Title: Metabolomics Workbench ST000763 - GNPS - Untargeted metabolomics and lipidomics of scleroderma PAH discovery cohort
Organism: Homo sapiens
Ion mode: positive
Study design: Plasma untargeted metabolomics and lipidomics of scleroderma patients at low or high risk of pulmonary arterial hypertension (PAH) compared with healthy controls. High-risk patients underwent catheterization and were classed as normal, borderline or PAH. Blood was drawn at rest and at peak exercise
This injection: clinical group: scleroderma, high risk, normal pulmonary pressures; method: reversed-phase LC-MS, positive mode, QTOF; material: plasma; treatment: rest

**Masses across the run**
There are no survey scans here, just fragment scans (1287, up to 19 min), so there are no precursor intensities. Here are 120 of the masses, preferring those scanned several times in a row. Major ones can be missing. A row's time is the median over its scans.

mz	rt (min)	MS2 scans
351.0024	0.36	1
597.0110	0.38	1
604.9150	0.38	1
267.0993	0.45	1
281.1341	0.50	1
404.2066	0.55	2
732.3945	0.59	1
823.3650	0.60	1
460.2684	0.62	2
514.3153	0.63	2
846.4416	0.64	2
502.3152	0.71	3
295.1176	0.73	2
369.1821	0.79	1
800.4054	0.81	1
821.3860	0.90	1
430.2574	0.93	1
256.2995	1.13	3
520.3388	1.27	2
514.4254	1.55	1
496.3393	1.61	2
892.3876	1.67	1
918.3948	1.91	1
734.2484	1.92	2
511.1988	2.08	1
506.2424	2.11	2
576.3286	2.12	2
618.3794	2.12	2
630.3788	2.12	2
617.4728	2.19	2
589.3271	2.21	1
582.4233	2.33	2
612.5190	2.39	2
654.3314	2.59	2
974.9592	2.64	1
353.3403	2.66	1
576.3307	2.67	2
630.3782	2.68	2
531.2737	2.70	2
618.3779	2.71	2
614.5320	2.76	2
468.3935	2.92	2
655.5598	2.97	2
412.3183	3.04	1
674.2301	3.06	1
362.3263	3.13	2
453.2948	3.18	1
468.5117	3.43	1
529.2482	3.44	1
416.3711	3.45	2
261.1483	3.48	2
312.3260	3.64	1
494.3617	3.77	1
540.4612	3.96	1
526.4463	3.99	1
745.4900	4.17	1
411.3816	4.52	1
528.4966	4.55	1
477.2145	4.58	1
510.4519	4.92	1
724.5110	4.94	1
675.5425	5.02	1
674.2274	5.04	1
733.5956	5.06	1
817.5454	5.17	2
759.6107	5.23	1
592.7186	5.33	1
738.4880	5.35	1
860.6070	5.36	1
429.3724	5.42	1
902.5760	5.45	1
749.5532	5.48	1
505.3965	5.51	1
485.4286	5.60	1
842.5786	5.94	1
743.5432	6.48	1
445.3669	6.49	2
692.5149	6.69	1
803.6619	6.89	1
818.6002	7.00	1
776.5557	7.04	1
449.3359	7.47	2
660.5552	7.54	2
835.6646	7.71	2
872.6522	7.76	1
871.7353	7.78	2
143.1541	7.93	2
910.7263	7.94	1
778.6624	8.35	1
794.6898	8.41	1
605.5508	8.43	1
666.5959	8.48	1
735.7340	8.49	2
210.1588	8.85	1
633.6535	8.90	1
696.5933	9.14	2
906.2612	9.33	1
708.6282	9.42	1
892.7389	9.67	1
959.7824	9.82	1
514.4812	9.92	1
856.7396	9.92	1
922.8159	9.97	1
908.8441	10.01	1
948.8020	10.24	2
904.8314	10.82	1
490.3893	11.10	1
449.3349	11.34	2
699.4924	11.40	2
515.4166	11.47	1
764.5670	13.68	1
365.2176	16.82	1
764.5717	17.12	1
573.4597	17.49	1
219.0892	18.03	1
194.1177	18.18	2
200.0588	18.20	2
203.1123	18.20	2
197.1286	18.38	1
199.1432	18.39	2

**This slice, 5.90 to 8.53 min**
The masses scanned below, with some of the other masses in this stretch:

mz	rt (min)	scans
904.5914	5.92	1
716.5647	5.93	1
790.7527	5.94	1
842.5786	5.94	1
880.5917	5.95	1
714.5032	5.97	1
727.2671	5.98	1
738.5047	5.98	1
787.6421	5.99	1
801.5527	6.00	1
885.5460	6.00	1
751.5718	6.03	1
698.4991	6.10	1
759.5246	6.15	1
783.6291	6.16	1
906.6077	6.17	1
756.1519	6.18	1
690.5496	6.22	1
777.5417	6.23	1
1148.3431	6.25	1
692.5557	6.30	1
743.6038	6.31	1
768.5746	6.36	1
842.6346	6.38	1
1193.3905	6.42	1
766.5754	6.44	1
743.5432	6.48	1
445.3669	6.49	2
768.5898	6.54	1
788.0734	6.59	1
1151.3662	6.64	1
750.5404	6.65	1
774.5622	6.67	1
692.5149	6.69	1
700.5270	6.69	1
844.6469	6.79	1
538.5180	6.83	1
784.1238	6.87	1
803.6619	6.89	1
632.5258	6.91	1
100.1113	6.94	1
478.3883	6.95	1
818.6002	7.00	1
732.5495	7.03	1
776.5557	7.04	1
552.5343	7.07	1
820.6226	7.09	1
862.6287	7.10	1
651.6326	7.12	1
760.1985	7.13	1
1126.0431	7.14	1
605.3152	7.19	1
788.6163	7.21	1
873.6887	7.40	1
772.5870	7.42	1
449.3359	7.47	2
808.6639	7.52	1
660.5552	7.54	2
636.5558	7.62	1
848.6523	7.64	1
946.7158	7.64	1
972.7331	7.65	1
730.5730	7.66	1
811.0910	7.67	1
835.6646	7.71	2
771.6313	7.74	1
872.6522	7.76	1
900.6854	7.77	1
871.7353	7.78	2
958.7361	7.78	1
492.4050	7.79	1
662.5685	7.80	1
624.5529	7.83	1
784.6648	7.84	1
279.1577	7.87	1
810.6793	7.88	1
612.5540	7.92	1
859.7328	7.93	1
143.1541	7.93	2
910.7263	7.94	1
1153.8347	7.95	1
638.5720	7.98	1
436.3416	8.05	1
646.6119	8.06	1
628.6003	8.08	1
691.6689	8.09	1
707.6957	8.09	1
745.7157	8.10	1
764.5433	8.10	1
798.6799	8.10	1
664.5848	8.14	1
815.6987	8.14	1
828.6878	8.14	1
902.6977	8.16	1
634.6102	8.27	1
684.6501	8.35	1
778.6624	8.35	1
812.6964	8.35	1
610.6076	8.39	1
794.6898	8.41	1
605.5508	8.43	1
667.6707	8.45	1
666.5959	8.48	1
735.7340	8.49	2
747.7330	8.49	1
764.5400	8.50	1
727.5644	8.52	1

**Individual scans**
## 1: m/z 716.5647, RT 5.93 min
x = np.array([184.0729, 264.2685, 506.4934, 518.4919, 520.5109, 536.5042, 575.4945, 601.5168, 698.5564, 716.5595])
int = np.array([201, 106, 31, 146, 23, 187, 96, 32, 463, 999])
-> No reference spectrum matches. No confident formula. Precursor loses H2O to 698.5564, C6H12O6 to 536.5042.

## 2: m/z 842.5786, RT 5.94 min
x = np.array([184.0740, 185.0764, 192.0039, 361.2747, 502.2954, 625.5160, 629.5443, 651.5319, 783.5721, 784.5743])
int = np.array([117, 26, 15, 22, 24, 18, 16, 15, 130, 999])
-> Ion formula probably C50H76N5O6+. This ion alone may not settle the call.

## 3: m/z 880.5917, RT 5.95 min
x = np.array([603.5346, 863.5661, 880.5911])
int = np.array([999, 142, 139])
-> C45H87NO13P+; most likely C45H83O13P as [M+NH4]+. No structure assigned.

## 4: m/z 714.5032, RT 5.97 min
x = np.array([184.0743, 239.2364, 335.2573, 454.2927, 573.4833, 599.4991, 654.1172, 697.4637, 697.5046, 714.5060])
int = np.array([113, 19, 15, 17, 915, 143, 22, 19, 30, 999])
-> Composition C39H73NO8P+; not identified further. This scan alone may not settle the call.

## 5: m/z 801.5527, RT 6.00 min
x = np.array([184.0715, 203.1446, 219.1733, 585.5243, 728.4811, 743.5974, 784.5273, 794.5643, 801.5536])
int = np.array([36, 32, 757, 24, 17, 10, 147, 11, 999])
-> Tentatively Irganox 3114, CC(C)(C)c1cc(Cn2c(=O)n(Cc3cc(C(C)(C)C)c(O)c(C(C)(C)C)c3)c(=O)n(Cc3cc(C(C)(C)C)c(O)c(C(C)(C)C)c3)c2=O)cc(C(C)(C)C)c1O (C48H69N3O6, [M+NH4]+). Likely class: Benzene and substituted derivatives.
Ranked candidates for C48H69N3O6 [M+NH4]+: Irganox 3114, CC(C)(C)c1cc(Cn2c(=O)n(Cc3cc(C(C)(C)C)c(O)c(C(C)(C)C)c3)c(=O)n(Cc3cc(C(C)(C)C)c(O)c(C(C)(C)C)c3)c2=O)cc(C(C)(C)C)c1O (0.64) | not listed (0.36)

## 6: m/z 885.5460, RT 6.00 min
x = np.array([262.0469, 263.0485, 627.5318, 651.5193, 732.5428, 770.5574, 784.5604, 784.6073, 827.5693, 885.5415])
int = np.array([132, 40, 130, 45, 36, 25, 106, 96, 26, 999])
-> Elutes with scan 3, and together they fit one molecule, C45H83O13P, as [M+NH4]+ there and [M+Na]+ here. So this ion is probably C45H83NaO13P+.

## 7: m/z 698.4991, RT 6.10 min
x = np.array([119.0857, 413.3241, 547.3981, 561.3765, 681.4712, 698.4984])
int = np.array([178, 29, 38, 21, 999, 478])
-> Ion formula probably C42H68NO7+.
Ranked candidates for C42H64O7 [M+NH4]+: CCCCCCCCCCCCCCCCCC(=O)OCC(O)C1OC(c2ccc(C)c(C)c2)OC2COC(c3ccc(C)c(C)c3)OC21 (0.14) | not listed (0.86)

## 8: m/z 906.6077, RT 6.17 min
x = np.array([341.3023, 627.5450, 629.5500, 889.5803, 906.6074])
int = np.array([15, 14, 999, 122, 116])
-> C47H89NO13P+; most likely C47H85O13P as [M+NH4]+. No structure assigned. Likely class: Glycerophospholipids.

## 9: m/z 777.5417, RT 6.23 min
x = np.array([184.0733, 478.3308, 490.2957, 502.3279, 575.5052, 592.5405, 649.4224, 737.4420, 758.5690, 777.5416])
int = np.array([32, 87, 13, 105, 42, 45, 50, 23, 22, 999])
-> Tentatively the lipid PS 34:2 (C40H74NO10P, [M+NH4]+). This scan alone may not settle the call.

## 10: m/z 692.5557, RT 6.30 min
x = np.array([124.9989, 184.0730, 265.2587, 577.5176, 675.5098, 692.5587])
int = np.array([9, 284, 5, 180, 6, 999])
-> Lipid: PC O-30:0 (C38H78NO7P, [M+H]+).

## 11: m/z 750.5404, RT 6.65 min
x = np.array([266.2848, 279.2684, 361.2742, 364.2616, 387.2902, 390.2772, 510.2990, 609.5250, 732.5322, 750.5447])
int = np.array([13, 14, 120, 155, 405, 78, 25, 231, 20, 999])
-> C43H77NO7P+; most likely C43H76NO7P as [M+H]+. No structure assigned. Likely class: Glycerophospholipids.

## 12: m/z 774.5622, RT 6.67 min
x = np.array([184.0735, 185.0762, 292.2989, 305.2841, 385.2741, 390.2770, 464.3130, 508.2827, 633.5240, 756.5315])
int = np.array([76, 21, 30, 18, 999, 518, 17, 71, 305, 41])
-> Tentatively the lipid PS O-36:2 (C42H80NO9P, [M+H]+).

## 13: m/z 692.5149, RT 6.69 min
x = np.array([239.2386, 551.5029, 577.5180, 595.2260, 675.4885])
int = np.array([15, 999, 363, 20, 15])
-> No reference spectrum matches. Ranked ion formulas (unconfirmed): C37H76NO6P2+ 0.10.

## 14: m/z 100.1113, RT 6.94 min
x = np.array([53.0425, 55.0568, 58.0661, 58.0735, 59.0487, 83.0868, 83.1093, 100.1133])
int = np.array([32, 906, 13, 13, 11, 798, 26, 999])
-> Composition C6H14N+; not identified further. This scan alone may not settle the call.

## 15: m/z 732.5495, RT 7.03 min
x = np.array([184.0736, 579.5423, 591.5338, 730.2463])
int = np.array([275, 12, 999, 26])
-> Composition C40H79NO8P+; not identified further.

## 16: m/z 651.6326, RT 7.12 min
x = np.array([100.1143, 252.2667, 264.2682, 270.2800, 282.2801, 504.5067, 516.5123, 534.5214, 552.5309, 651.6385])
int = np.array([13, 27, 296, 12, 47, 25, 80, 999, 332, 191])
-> Likely inorganic or metal-containing ion.

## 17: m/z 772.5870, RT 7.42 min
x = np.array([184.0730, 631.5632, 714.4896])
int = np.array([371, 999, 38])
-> Ion formula probably C43H83NO8P+. This scan alone may not settle the call.

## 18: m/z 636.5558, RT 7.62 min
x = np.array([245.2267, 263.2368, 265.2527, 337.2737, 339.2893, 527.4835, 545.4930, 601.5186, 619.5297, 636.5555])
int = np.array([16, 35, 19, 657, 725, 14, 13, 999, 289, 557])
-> The fragments point to diacylglycerol: DG 18:1_18:2, C39H70O5, [M+NH4]+. Chain lengths come from the fragments; sn-positions and double-bond positions are open.

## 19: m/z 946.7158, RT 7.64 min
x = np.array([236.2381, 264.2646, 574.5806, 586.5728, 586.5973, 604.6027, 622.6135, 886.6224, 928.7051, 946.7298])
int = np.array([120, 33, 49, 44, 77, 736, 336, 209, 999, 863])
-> C52H100NO13+; most likely C52H99NO13 as [M+H]+. No structure assigned. Likely class: Sphingolipids.

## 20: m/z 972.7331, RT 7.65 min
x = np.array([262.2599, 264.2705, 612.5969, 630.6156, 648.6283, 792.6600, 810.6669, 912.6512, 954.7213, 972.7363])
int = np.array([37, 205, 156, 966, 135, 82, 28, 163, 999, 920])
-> [M+H]+ of Hex2Cer 18:1;O2/24:1, C54H101NO13; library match, given at the level the spectrum supports. Double-bond positions are not determined.

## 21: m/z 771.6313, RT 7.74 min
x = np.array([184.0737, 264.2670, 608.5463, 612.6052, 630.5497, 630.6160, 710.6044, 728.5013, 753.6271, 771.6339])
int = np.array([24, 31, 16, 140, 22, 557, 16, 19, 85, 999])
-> C44H88N2O6P+; most likely C44H87N2O6P as [M+H]+. No structure assigned.

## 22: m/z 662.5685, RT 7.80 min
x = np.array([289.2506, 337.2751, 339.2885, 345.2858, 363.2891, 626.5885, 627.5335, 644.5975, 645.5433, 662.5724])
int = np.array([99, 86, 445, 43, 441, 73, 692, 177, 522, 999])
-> Level 3: DG 18:1_20:3 | C41H72O5 | [M+NH4]+.

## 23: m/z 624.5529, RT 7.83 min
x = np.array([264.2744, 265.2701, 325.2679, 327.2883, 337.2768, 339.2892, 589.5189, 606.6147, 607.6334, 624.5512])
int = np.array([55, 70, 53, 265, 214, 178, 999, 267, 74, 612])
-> Level 4: C38H74NO5+.

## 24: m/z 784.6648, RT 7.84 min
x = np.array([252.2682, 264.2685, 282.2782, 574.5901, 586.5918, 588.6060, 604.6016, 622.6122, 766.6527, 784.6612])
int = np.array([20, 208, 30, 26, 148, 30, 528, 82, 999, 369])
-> C46H90NO8+; most likely C46H89NO8 as [M+H]+. No structure assigned. Likely class: Sphingolipids.

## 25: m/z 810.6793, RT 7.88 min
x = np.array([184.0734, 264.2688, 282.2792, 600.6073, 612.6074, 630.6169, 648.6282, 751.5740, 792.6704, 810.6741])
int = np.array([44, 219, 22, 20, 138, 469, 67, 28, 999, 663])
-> Level 3: C48H91NO8 | [M+H]+ | HexCer 18:1;O2/24:1 or isomer. Double-bond positions are not determined.

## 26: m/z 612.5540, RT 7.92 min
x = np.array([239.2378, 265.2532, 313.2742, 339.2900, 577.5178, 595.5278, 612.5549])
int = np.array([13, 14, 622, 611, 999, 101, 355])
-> [M+NH4]+ of DG 16:0_18:1, C37H70O5 (rule-based lipid annotation). Double-bond positions are not determined.

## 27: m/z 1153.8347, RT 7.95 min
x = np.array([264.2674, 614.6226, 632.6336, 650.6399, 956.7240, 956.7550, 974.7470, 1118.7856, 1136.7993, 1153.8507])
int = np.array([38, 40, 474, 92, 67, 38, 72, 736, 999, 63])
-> C60H117N2O18+; most likely C60H113NO18 as [M+NH4]+. No structure assigned.

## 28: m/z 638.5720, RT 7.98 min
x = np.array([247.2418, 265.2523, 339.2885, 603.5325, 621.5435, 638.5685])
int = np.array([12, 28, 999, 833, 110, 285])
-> The fragments point to diacylglycerol: DG 18:1_18:1, C39H72O5, [M+NH4]+. Double-bond positions are not determined.

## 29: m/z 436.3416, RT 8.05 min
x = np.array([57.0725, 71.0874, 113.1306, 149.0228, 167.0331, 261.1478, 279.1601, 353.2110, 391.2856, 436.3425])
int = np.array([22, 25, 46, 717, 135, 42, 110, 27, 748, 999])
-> C26H46NO4+; most likely C26H42O4 as [M+NH4]+. No structure assigned. Likely class: Benzene and substituted derivatives.

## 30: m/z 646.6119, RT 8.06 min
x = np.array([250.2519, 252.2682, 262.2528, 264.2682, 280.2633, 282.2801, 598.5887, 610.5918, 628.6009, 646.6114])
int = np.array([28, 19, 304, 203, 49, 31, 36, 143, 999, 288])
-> Composition C42H80NO3+; not identified further.

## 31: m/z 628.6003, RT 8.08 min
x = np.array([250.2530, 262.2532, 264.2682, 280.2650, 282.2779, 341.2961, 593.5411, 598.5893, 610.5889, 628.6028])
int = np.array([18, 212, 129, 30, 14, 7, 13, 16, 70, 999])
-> Composition C42H78NO2+; not identified further.

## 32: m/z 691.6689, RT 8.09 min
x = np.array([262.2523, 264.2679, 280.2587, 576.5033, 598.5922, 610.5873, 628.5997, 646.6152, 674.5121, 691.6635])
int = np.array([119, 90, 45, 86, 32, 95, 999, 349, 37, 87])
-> Likely inorganic or metal-containing ion.

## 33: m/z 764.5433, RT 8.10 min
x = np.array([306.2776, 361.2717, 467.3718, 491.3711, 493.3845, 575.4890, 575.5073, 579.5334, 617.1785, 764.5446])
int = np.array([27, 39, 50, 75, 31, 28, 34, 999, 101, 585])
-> phosphatidylserine; PS 34:0; C40H78NO10P; [M+H]+. Only the total of carbons and double bonds is known.

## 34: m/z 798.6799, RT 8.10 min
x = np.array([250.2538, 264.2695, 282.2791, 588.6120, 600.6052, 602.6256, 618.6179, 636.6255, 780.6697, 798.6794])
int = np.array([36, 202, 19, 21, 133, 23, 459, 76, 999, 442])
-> C47H92NO8+; most likely C47H91NO8 as [M+H]+. No structure assigned. Likely class: Sphingolipids.

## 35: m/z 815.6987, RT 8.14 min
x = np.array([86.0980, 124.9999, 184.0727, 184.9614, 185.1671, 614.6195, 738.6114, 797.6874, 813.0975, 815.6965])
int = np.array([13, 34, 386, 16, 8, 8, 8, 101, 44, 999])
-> SM 42:1;O2, C47H95N2O6P, [M+H]+; sphingomyelin by its class-specific fragments. Sum composition; the individual chains are not resolved.

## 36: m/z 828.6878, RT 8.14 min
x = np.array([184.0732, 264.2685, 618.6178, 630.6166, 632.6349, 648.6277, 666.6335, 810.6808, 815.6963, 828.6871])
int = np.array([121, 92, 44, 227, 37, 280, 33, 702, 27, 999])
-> C48H94NO9+ fits the precursor's mass; [M+H]+ of C48H93NO9. Structure not assigned.

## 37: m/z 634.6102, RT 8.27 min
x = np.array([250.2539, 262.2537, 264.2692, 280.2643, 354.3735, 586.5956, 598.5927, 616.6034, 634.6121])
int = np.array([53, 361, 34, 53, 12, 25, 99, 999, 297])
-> C41H80NO3+; most likely C41H79NO3 as [M+H]+. No structure assigned.

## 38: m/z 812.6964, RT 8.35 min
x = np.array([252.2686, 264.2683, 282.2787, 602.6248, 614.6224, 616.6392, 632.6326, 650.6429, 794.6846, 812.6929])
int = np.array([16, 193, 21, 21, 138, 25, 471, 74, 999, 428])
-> C48H94NO8+; most likely C48H93NO8 as [M+H]+. No structure assigned.

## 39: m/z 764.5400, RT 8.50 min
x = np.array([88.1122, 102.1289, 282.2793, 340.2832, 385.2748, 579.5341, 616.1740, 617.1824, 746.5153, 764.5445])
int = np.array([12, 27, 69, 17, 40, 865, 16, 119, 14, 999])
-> Level 3: PS 34:0 | C40H78NO10P | [M+H]+. Sum composition; the individual chains are not resolved.

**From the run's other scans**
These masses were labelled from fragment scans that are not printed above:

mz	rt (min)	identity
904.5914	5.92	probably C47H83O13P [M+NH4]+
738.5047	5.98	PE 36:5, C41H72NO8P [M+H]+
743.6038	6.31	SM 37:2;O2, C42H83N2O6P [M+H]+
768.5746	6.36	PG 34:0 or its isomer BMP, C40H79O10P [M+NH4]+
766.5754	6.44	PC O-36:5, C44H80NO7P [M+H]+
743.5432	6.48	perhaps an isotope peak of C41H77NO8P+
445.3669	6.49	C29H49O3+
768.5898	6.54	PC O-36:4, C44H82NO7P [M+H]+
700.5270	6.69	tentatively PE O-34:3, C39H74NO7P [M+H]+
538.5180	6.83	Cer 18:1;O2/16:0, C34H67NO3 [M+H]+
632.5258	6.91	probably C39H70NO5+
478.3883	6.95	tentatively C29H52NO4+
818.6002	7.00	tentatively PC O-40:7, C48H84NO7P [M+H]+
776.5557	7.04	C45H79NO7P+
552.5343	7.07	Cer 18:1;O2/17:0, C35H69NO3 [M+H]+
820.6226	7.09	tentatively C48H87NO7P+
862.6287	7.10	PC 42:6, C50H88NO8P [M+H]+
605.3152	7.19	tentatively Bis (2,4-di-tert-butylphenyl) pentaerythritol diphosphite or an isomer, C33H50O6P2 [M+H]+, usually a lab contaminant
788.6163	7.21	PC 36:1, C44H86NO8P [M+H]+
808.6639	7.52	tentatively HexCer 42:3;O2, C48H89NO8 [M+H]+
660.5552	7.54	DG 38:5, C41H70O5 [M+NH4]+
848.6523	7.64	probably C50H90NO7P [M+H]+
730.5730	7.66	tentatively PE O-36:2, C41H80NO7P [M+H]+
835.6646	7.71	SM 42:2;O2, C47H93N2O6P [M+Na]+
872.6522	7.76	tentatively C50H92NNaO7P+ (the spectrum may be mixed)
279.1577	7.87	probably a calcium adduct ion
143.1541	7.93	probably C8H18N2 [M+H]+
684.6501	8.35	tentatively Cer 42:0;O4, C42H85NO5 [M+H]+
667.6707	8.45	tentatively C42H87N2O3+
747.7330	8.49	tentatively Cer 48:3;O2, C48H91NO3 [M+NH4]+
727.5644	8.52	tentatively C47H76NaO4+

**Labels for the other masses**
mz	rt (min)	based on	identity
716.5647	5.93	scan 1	unassigned
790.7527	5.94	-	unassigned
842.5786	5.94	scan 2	tentatively C50H76N5O6+
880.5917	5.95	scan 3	probably C45H83O13P [M+NH4]+
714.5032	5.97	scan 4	probably C39H73NO8P+
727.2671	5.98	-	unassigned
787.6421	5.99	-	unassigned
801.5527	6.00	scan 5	tentatively Irganox 3114, C48H69N3O6 [M+NH4]+, usually a lab contaminant
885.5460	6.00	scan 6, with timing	probably [M+Na]+ of the molecule that gives 880.5917 (C45H83O13P)
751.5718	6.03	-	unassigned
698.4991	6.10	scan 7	tentatively C42H68NO7+
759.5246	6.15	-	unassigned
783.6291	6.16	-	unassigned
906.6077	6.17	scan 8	probably C47H85O13P [M+NH4]+
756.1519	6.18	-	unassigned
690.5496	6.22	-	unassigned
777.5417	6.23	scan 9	tentatively PS 34:2, C40H74NO10P [M+NH4]+
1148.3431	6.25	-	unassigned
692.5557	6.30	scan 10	PC O-30:0, C38H78NO7P [M+H]+
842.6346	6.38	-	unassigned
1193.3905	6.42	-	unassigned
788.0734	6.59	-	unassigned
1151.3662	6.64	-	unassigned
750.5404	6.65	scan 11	probably C43H76NO7P [M+H]+
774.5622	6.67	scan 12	tentatively PS O-36:2, C42H80NO9P [M+H]+
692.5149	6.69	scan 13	unassigned
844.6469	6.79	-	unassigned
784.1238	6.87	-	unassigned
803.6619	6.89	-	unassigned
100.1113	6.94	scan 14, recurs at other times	probably C6H14N+ (perhaps background, or a peak's tail)
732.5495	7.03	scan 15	C40H79NO8P+
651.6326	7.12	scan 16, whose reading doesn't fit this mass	unassigned
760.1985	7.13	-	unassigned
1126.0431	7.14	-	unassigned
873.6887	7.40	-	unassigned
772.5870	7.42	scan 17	tentatively C43H83NO8P+
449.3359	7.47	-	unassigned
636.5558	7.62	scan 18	DG 18:1_18:2, C39H70O5 [M+NH4]+
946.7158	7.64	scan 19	probably C52H99NO13 [M+H]+
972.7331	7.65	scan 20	putatively Hex2Cer 18:1;O2/24:1, C54H101NO13 [M+H]+
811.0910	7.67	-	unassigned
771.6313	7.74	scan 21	probably C44H87N2O6P [M+H]+
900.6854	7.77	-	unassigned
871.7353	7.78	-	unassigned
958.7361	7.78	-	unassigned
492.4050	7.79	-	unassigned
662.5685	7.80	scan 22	DG 18:1_20:3, C41H72O5 [M+NH4]+
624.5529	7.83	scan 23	C38H74NO5+
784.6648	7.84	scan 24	probably C46H89NO8 [M+H]+
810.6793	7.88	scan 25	tentatively HexCer 18:1;O2/24:1 or an isomer, C48H91NO8 [M+H]+
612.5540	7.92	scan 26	DG 16:0_18:1, C37H70O5 [M+NH4]+
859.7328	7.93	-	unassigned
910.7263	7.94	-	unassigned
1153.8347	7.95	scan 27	probably C60H113NO18 [M+NH4]+
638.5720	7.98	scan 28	DG 18:1_18:1, C39H72O5 [M+NH4]+
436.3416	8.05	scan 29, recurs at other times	probably C26H42O4 [M+NH4]+ (perhaps background, or a peak's tail)
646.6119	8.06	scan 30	C42H80NO3+
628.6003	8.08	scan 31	C42H78NO2+
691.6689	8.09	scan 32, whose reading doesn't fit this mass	unassigned
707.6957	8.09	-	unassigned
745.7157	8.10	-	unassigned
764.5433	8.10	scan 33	PS 34:0, C40H78NO10P [M+H]+
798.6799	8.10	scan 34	probably C47H91NO8 [M+H]+
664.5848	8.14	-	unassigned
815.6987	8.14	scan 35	SM 42:1;O2, C47H95N2O6P [M+H]+
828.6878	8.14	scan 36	probably C48H93NO9 [M+H]+
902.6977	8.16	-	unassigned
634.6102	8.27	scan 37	probably C41H79NO3 [M+H]+
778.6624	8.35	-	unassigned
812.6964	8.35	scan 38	probably C48H93NO8 [M+H]+
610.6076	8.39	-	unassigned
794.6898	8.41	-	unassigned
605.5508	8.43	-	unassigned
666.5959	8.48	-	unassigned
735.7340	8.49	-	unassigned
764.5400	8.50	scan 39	PS 34:0, C40H78NO10P [M+H]+

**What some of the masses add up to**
- At 5.95 min, 2 masses probably come from one molecule, C45H83O13P: 880.5917 [M+NH4]+ and 885.5460 [M+Na]+.